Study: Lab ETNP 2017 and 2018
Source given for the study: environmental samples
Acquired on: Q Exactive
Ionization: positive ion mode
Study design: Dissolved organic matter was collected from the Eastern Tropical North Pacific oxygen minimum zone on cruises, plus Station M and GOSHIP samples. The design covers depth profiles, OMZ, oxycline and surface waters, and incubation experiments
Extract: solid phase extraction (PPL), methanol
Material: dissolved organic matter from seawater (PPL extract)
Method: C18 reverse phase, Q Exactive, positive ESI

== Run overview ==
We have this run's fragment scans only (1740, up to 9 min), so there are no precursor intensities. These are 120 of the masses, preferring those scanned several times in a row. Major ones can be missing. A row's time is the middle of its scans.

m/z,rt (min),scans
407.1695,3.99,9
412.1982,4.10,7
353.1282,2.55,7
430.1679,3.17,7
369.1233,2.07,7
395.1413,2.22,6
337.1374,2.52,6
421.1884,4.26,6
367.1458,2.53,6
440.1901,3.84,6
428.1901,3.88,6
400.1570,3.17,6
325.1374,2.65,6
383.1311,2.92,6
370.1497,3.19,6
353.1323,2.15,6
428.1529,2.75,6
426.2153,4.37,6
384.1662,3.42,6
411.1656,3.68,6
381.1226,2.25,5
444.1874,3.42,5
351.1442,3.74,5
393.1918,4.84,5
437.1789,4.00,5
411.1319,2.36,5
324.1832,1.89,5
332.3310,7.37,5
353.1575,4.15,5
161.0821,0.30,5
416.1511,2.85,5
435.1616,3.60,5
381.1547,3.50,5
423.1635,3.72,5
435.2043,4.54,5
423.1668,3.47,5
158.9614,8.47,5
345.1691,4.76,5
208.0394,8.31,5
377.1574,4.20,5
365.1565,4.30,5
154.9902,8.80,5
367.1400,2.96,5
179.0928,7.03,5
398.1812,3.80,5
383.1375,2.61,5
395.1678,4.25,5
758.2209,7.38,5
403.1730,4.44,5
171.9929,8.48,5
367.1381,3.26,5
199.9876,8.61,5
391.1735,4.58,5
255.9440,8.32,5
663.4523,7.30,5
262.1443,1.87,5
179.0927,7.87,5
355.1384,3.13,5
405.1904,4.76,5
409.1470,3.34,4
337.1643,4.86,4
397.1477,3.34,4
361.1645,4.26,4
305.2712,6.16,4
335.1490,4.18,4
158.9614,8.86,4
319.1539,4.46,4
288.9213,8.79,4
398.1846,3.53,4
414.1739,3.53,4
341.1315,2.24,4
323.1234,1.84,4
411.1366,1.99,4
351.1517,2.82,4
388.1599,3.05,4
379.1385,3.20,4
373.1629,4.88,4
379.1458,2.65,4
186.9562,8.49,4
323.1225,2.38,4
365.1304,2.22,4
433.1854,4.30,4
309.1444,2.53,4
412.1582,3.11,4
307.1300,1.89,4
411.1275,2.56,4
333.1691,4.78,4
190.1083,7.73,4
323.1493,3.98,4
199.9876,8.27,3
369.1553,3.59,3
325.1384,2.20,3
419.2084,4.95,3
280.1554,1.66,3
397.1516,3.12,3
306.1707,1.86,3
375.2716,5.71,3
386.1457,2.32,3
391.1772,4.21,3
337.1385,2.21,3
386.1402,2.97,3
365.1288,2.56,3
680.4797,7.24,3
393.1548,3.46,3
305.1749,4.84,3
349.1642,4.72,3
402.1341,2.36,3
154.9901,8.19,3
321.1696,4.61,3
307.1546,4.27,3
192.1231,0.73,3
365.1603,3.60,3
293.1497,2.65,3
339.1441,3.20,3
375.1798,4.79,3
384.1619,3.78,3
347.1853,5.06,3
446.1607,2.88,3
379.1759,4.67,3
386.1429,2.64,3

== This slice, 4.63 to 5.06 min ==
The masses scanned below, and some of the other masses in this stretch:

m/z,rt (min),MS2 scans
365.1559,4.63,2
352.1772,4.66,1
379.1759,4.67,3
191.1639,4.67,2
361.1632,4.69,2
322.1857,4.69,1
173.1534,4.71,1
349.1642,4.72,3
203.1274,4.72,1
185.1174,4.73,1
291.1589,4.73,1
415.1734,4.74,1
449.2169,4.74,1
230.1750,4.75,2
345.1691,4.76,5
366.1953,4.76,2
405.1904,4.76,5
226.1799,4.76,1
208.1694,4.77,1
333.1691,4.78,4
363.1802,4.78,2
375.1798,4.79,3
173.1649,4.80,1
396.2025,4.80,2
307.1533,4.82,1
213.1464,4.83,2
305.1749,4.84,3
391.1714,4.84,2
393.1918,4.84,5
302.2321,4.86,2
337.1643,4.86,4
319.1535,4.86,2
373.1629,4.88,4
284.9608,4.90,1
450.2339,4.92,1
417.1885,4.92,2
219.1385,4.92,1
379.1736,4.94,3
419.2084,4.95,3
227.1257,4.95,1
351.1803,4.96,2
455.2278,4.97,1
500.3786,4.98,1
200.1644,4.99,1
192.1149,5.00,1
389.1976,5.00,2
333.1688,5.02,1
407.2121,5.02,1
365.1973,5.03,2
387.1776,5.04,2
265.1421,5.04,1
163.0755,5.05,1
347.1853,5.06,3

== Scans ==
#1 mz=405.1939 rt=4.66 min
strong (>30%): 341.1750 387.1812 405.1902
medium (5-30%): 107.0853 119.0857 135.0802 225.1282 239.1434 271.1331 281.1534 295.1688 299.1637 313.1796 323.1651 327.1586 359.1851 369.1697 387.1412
By mass alone: 135.0802 C9H11O+, 119.0857 C9H11+, 107.0853 C8H11+.

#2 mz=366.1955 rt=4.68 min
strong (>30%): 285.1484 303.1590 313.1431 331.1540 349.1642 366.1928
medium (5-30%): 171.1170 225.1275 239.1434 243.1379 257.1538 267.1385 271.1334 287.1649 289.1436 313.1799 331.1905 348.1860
Likely calcium adduct ion: CaC18H32NO4+.

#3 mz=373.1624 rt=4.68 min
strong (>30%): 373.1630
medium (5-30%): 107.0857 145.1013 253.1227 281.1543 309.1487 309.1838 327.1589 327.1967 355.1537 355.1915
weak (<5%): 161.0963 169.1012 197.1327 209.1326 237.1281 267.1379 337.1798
Composition C19H26NaO6+; not identified further. This ion alone may not settle the call.
Peak assignments:
- 107.0857: C8H11+
- 145.1013: C11H13+
- 161.0963: C11H13O+
- 169.1012: C13H13+
- 197.1327: C15H17+ loss of C4H9NaO6
- 209.1326: C16H17+
- 237.1281: C17H17O+
- 253.1227: C17H17O2+
- 267.1379: C18H19O2+
- 281.1543: C19H21O2+
- 373.1630: C19H26NaO6+ (precursor)

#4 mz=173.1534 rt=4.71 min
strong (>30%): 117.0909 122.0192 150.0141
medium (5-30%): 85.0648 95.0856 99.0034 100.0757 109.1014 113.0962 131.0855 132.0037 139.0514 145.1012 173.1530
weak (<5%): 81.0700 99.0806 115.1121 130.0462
C10H21O2+; most likely C10H20O2 as [M+H]+. No structure assigned. Much of the strong signal is not assigned to this ion.

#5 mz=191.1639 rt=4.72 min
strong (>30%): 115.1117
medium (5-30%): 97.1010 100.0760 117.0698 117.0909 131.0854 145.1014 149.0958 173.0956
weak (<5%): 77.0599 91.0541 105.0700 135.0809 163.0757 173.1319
C10H23O3+; most likely C10H22O3 as [M+H]+. No structure assigned. Class: Organooxygen compounds. This scan alone may not settle the call.
Peak assignments:
- 97.1010: C7H13+
- 115.1117: C7H15O+ loss of C3H8O2
- 117.0909: C6H13O2+ loss of C4H10O

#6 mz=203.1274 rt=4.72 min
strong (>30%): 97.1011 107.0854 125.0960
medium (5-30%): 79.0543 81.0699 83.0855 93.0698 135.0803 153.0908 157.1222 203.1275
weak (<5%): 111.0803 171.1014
[M+H]+ of C10H18O4; a weak lead is COC(=O)CCCCCCCC(=O)O or something close to it.
Peak assignments:
- 79.0543: C6H7+
- 81.0699: C6H9+ loss of C4H10O4
- 83.0855: C6H11+ loss of C4H8O4
- 93.0698: C7H9+
- 97.1011: C7H13+ loss of C3H6O4
- 107.0854: C8H11+
- 125.0960: C8H13O+ loss of C2H6O3
- 135.0803: C9H11O+
- 153.0908: C9H13O2+
- 157.1222: C9H17O2+ loss of CH2O2
- 171.1014: C9H15O3+ loss of CH4O
- 203.1275: C10H19O4+ (precursor)
Chance of each structure for C10H18O4 [M+H]+:
- COC(=O)CCCCCCCC(=O)O, p=39%
- Sebacic acid, O=C(O)CCCCCCCCC(=O)O, p=9%
- something else, p=52%

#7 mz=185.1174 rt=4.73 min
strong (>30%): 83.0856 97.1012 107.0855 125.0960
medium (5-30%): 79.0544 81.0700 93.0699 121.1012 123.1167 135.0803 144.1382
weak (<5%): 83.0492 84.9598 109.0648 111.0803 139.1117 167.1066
Comes out with scan 6, and the two masses fit one molecule, C10H18O4, as [M+H]+ there and [M+H-H2O]+ here. Tentatively COC(=O)CCCCCCCC(=O)O (C10H18O4, [M+H-H2O]+).
Peak assignments:
- 79.0544: C6H7+ loss of C4H10O3
- 81.0700: C6H9+ loss of C4H8O3
- 83.0492: C5H7O+ loss of C5H10O2
- 83.0856: C6H11+ loss of C4H6O3
- 93.0699: C7H9+ loss of C3H8O3
- 97.1012: C7H13+ loss of C3H4O3
- 107.0855: C8H11+ loss of C2H6O3
- 109.0648: C7H9O+ loss of C3H8O2
- 111.0803: C7H11O+ loss of C3H6O2
- 121.1012: C9H13+ loss of CH2O2 + H2O
- 123.1167: C9H15+ loss of CH2O3
- 125.0960: C8H13O+ loss of C2H4O2
- 135.0803: C9H11O+
Chance of each structure for C10H18O4 [M+H-H2O]+:
- COC(=O)CCCCCCCC(=O)O, p=60%
- Sebacic acid, O=C(O)CCCCCCCCC(=O)O, p=6%
- something else, p=34%

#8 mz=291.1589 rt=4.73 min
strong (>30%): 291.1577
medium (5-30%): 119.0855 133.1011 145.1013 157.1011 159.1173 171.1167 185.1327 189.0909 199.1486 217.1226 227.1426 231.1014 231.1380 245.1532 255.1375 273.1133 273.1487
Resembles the [M+H]+ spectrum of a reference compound (CC(C(=O)O)=C1CCC2(C)CCC(=O)C(C)C2C1=O, m/z 265.1434); the precursor differs by +C2H2. Ion C17H23O4+, neutral C17H22O4. The formula is firmer than the structure.
Peak assignments:
- 119.0855: C9H11+ loss of C8H12O4
- 133.1011: C10H13+ loss of C7H10O4
- 145.1013: C11H13+ loss of C6H10O4
- 157.1011: C12H13+ loss of C5H10O4
- 159.1173: C12H15+ loss of C5H8O4
- 171.1167: C13H15+ loss of C4H8O4
- 185.1327: C14H17+ loss of C3H6O4
- 199.1486: C15H19+ loss of C2H4O4
- 217.1226: C14H17O2+ loss of C3H6O2
- 227.1426: C16H19O+ loss of CH2O2 + H2O
- 231.1380: C15H19O2+ loss of C2H4O2
- 245.1532: C16H21O2+ loss of CH2O2
- 255.1375: C17H19O2+ loss of 2 H2O
- 273.1487: C17H21O3+ loss of H2O
- 291.1577: C17H23O4+ (precursor)

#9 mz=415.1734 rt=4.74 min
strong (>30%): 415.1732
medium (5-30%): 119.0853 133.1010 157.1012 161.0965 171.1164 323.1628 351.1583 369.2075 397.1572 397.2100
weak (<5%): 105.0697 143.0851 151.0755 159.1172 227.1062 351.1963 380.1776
Ion formula probably C21H28NaO7+. This ion alone may not settle the call.
Peak assignments:
- 105.0697: C8H9+
- 119.0853: C9H11+
- 133.1010: C10H13+
- 143.0851: C11H11+
- 151.0755: C9H11O2+
- 157.1012: C12H13+
- 159.1172: C12H15+
- 161.0965: C11H13O+
- 171.1164: C13H15+
- 227.1062: C15H15O2+ loss of C6H13NaO5
- 323.1628: C19H24NaO3+ loss of C2H4O4
- 415.1732: C21H28NaO7+ (precursor)

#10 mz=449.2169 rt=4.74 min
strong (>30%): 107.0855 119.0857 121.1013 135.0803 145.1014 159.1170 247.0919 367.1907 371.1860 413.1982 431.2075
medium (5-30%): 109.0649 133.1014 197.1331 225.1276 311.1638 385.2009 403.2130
Composition C24H33O8+; not identified further.
Peak assignments:
- 107.0855: C8H11+
- 109.0649: C7H9O+
- 119.0857: C9H11+
- 121.1013: C9H13+
- 133.1014: C10H13+
- 135.0803: C9H11O+
- 145.1014: C11H13+
- 159.1170: C12H15+
- 197.1331: C15H17+
- 225.1276: C16H17O+
- 311.1638: C20H23O3+ loss of C4H10O5
- 367.1907: C23H27O4+
- 371.1860: C22H27O5+ loss of C2H6O3
- 385.2009: C23H29O5+ loss of CH2O2 + H2O
- 403.2130: C23H31O6+ loss of CH2O2
- 431.2075: C24H31O7+ loss of H2O

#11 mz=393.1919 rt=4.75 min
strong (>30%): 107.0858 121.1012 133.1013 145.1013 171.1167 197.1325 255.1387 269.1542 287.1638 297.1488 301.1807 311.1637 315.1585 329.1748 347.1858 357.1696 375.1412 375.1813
Likely calcium adduct ion: CaC17H36NO4Cl+.

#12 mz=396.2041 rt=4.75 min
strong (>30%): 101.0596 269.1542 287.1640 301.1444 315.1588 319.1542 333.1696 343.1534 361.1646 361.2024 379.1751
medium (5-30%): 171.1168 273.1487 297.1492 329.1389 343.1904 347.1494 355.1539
By mass alone: 171.1168 C13H15+, 101.0596 C5H9O2+.

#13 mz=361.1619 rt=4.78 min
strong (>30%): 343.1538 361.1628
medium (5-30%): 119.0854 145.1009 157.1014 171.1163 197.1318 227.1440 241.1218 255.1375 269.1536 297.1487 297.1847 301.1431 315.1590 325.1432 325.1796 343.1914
By mass alone: 171.1163 C13H15+, 157.1014 C12H13+, 145.1009 C11H13+, 119.0854 C9H11+.

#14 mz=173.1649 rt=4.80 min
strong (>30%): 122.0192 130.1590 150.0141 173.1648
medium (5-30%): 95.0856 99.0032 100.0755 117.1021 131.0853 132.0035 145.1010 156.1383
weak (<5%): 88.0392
Tentatively 1,1-dibutylurea, CCCCN(CCCC)C(N)=O (C9H20N2O, [M+H]+). Class: Organic carbonic acids and derivatives.
Peak assignments:
- 95.0856: C7H11+
- 100.0755: C5H10NO+ loss of C4H11N
- 117.1021: C5H13N2O+ loss of C4H8
- 130.1590: C8H20N+ loss of HNCO
- 156.1383: C9H18NO+ loss of NH3
- 173.1648: C9H21N2O+ (precursor)
Chance of each structure for C9H20N2O [M+H]+:
- 1,1-dibutylurea, CCCCN(CCCC)C(N)=O, p=52%
- something else, p=48%

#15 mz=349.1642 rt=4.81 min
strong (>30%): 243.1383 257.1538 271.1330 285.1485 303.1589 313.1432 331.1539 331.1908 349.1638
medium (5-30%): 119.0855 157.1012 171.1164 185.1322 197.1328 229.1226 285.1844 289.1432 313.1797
C19H25O6+; most likely C19H24O6 as [M+H]+. No structure assigned.
Peak assignments:
- 119.0855: C9H11+
- 157.1012: C12H13+ loss of C7H12O6
- 171.1164: C13H15+ loss of C6H10O6
- 185.1322: C14H17+ loss of C5H8O6
- 197.1328: C15H17+ loss of C4H8O6
- 229.1226: C15H17O2+ loss of C4H8O4
- 243.1383: C16H19O2+ loss of C3H6O4
- 257.1538: C17H21O2+ loss of C2H4O4
- 271.1330: C17H19O3+ loss of C2H6O3
- 285.1485: C18H21O3+ loss of CH2O2 + H2O
- 289.1432: C17H21O4+ loss of C2H4O2
- 303.1589: C18H23O4+ loss of CH2O2
- 313.1432: C19H21O4+ loss of 2 H2O
- 331.1539: C19H23O5+ loss of H2O
- 349.1638: C19H25O6+ (precursor)

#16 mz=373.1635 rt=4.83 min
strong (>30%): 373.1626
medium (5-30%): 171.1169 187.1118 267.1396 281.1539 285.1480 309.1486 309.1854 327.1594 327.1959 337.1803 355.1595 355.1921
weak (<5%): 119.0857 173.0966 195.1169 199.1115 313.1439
Ion formula probably C19H26NaO6+. This ion alone may not settle the call.
Peak assignments:
- 119.0857: C9H11+
- 171.1169: C13H15+
- 173.0966: C12H13O+
- 187.1118: C13H15O+ loss of C6H11NaO5
- 195.1169: C15H15+
- 199.1115: C14H15O+ loss of C5H11NaO5
- 281.1539: C19H21O2+
- 285.1480: C18H21O3+
- 313.1439: C19H21O4+
- 373.1626: C19H26NaO6+ (precursor)

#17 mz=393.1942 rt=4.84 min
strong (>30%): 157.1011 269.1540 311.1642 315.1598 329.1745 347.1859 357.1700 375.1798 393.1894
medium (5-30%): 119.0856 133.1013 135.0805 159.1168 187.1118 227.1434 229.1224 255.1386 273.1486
Likely calcium adduct ion: CaC17H36NO4Cl+.

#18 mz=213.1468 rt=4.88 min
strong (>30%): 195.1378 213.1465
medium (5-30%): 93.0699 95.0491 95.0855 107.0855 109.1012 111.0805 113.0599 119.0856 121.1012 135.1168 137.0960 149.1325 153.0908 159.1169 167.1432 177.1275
By mass alone: 167.1432 C11H19O+, 149.1325 C11H17+, 137.0960 C9H13O+, 135.1168 C10H15+, 121.1012 C9H13+, 113.0599 C6H9O2+, 111.0805 C7H11O+, 109.1012 C8H13+, 107.0855 C8H11+, 95.0855 C7H11+, 95.0491 C6H7O+, 93.0699 C7H9+.

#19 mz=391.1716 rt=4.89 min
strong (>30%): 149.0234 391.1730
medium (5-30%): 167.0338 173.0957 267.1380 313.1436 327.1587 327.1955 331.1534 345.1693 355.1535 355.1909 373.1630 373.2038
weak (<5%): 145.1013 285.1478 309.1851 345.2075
Likely calcium adduct ion: CaC16H33NO5S+.

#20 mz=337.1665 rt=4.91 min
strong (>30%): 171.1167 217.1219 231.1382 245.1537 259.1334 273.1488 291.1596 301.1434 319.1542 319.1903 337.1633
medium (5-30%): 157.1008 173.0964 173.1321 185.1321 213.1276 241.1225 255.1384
By mass alone: 173.1321 C13H17+, 171.1167 C13H15+, 157.1008 C12H13+.

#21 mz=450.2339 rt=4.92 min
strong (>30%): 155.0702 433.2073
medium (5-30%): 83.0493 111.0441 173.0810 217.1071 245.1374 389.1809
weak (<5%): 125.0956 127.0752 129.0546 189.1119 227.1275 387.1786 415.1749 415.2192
[M+NH4]+ of C20H32O10; a weak lead is 1,4,7,14,17,20-hexaoxacyclohexacosane-8,13,21,26-tetrone, O=C1CCCCC(=O)OCCOCCOC(=O)CCCCC(=O)OCCOCCO1 or something close to it. Class: Carboxylic acids and derivatives.
Peak assignments:
- 83.0493: C5H7O+
- 111.0441: C6H7O2+
- 129.0546: C6H9O3+
- 155.0702: C8H11O3+
- 173.0810: C8H13O4+
- 217.1071: C10H17O5+
- 227.1275: C12H19O4+
- 245.1374: C12H21O5+
- 389.1809: C18H29O9+ loss of C2H7NO
- 433.2073: C20H33O10+ loss of NH3
Chance of each structure for C20H32O10 [M+NH4]+:
- 1,4,7,14,17,20-hexaoxacyclohexacosane-8,13,21,26-tetrone, O=C1CCCCC(=O)OCCOCCOC(=O)CCCCC(=O)OCCOCCO1, p=33%
- something else, p=67%

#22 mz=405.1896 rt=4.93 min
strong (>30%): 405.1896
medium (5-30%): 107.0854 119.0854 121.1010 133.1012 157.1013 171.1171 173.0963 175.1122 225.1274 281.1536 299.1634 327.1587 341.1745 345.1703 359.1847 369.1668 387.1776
C22H29O7+; most likely C22H28O7 as [M+H]+. No structure assigned.
Peak assignments:
- 107.0854: C8H11+
- 119.0854: C9H11+
- 121.1010: C9H13+
- 133.1012: C10H13+
- 157.1013: C12H13+
- 171.1171: C13H15+
- 173.0963: C12H13O+
- 175.1122: C12H15O+
- 225.1274: C16H17O+ loss of C6H12O6
- 281.1536: C19H21O2+ loss of C3H8O5
- 299.1634: C19H23O3+ loss of C3H6O4
- 327.1587: C20H23O4+ loss of C2H6O3
- 341.1745: C21H25O4+ loss of CH2O2 + H2O
- 345.1703: C20H25O5+ loss of C2H4O2
- 359.1847: C21H27O5+ loss of CH2O2
- 405.1896: C22H29O7+ (precursor)

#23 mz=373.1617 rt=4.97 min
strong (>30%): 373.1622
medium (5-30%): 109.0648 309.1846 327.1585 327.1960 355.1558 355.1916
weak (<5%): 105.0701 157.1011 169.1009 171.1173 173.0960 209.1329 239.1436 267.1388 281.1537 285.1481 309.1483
Ion formula probably C19H26NaO6+.
Peak assignments:
- 105.0701: C8H9+
- 109.0648: C7H9O+
- 157.1011: C12H13+
- 169.1009: C13H13+
- 171.1173: C13H15+
- 173.0960: C12H13O+
- 209.1329: C16H17+
- 239.1436: C17H19O+
- 267.1388: C18H19O2+
- 281.1537: C19H21O2+
- 285.1481: C18H21O3+
- 373.1622: C19H26NaO6+ (precursor)

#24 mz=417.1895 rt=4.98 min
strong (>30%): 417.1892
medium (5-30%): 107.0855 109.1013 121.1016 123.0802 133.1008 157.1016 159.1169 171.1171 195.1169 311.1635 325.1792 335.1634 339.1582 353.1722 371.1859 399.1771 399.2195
Ion formula probably C23H29O7+.
Peak assignments:
- 107.0855: C8H11+
- 109.1013: C8H13+
- 121.1016: C9H13+
- 123.0802: C8H11O+
- 133.1008: C10H13+
- 157.1016: C12H13+
- 159.1169: C12H15+
- 171.1171: C13H15+
- 195.1169: C15H15+
- 311.1635: C20H23O3+ loss of C3H6O4
- 325.1792: C21H25O3+ loss of C2H4O4
- 335.1634: C22H23O3+
- 339.1582: C21H23O4+ loss of C2H6O3
- 371.1859: C22H27O5+ loss of CH2O2
- 417.1892: C23H29O7+ (precursor)

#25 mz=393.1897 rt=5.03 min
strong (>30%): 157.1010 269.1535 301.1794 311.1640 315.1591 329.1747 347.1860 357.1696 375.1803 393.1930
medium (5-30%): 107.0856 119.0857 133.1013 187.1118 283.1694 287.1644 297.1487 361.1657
C21H29O7+; most likely C21H28O7 as [M+H]+. No structure assigned.
Peak assignments:
- 107.0856: C8H11+
- 119.0857: C9H11+
- 133.1013: C10H13+
- 157.1010: C12H13+
- 187.1118: C13H15O+
- 269.1535: C18H21O2+ loss of C3H8O5
- 283.1694: C19H23O2+ loss of C2H6O5
- 287.1644: C18H23O3+ loss of C3H6O4
- 297.1487: C19H21O3+
- 301.1794: C19H25O3+ loss of C2H4O4
- 311.1640: C20H23O3+
- 315.1591: C19H23O4+ loss of C2H6O3
- 329.1747: C20H25O4+ loss of CH2O2 + H2O
- 347.1860: C20H27O5+ loss of CH2O2
- 357.1696: C21H25O5+ loss of 2 H2O
- 361.1657: C20H25O6+ loss of CH4O
- 375.1803: C21H27O6+ loss of H2O
- 393.1930: C21H29O7+ (precursor)

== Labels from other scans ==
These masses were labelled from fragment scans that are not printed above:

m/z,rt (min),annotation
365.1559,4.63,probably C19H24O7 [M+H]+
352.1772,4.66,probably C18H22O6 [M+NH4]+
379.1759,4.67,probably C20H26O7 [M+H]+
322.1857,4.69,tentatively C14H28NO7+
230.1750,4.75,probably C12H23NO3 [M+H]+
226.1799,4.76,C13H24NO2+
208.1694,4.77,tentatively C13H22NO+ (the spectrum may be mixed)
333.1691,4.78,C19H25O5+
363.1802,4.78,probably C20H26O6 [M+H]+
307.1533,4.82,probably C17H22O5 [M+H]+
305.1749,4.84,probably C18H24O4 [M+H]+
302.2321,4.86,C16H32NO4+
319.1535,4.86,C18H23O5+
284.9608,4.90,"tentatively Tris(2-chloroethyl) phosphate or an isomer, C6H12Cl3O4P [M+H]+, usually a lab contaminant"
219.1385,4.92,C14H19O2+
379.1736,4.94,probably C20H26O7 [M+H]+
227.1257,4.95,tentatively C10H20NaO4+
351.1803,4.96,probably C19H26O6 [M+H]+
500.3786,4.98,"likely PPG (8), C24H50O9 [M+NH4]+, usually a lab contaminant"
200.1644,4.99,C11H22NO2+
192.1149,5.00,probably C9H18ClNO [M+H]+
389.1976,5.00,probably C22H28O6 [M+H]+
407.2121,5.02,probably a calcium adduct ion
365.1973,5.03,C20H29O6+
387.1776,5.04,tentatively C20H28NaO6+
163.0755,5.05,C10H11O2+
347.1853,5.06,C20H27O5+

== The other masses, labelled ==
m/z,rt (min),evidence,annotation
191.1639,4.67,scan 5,probably C10H22O3 [M+H]+
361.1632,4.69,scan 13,unknown
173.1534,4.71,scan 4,probably C10H20O2 [M+H]+ (the spectrum may be mixed)
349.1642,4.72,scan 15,probably C19H24O6 [M+H]+
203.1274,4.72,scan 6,"tentatively COC(=O)CCCCCCCC(=O)O or an isomer, C10H18O4 [M+H]+"
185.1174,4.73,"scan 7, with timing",probably [M+H-H2O]+ of the molecule that gives 203.1274 (tentatively COC(=O)CCCCCCCC(=O)O or an isomer)
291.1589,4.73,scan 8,probably C17H22O4 [M+H]+
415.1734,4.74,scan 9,tentatively C21H28NaO7+
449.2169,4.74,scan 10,C24H33O8+
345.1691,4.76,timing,probably [M+H-H2O]+ of the molecule that gives 363.1802 (C20H26O6)
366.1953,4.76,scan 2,probably a calcium adduct ion
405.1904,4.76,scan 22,probably C22H28O7 [M+H]+
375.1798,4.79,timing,probably [M+H-H2O]+ of the molecule that gives 393.1918 (C21H28O7)
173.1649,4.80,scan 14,"tentatively 1,1-dibutylurea, C9H20N2O [M+H]+"
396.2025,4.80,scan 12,unknown
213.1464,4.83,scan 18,unknown
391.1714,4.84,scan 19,probably a calcium adduct ion
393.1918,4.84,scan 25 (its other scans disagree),probably C21H28O7 [M+H]+
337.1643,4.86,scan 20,unknown
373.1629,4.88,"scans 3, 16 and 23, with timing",probably [M+Na]+ of the molecule that gives 351.1803 (C19H26O6)
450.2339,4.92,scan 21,"tentatively 1,4,7,14,17,20-hexaoxacyclohexacosane-8,13,21,26-tetrone or an isomer, C20H32O10 [M+NH4]+, usually a lab contaminant"
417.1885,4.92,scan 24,tentatively C23H29O7+
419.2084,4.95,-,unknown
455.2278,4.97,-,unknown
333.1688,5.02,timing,probably [M+H-H2O]+ of the molecule that gives 351.1803 (C19H26O6)
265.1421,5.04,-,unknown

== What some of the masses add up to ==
- At 4.72 min, 2 masses probably come from one molecule, tentatively COC(=O)CCCCCCCC(=O)O or an isomer (C10H18O4): 203.1274 [M+H]+ and 185.1174 [M+H-H2O]+.
- At 4.78 min, 2 masses probably come from one molecule, C20H26O6: 363.1802 [M+H]+ and 345.1691 [M+H-H2O]+.
- At 4.84 min, 2 masses probably come from one molecule, C21H28O7: 393.1918 [M+H]+ and 375.1798 [M+H-H2O]+.
- At 4.96 min, 3 masses probably come from one molecule, C19H26O6: 351.1803 [M+H]+, 373.1629 [M+Na]+ and 333.1688 [M+H-H2O]+.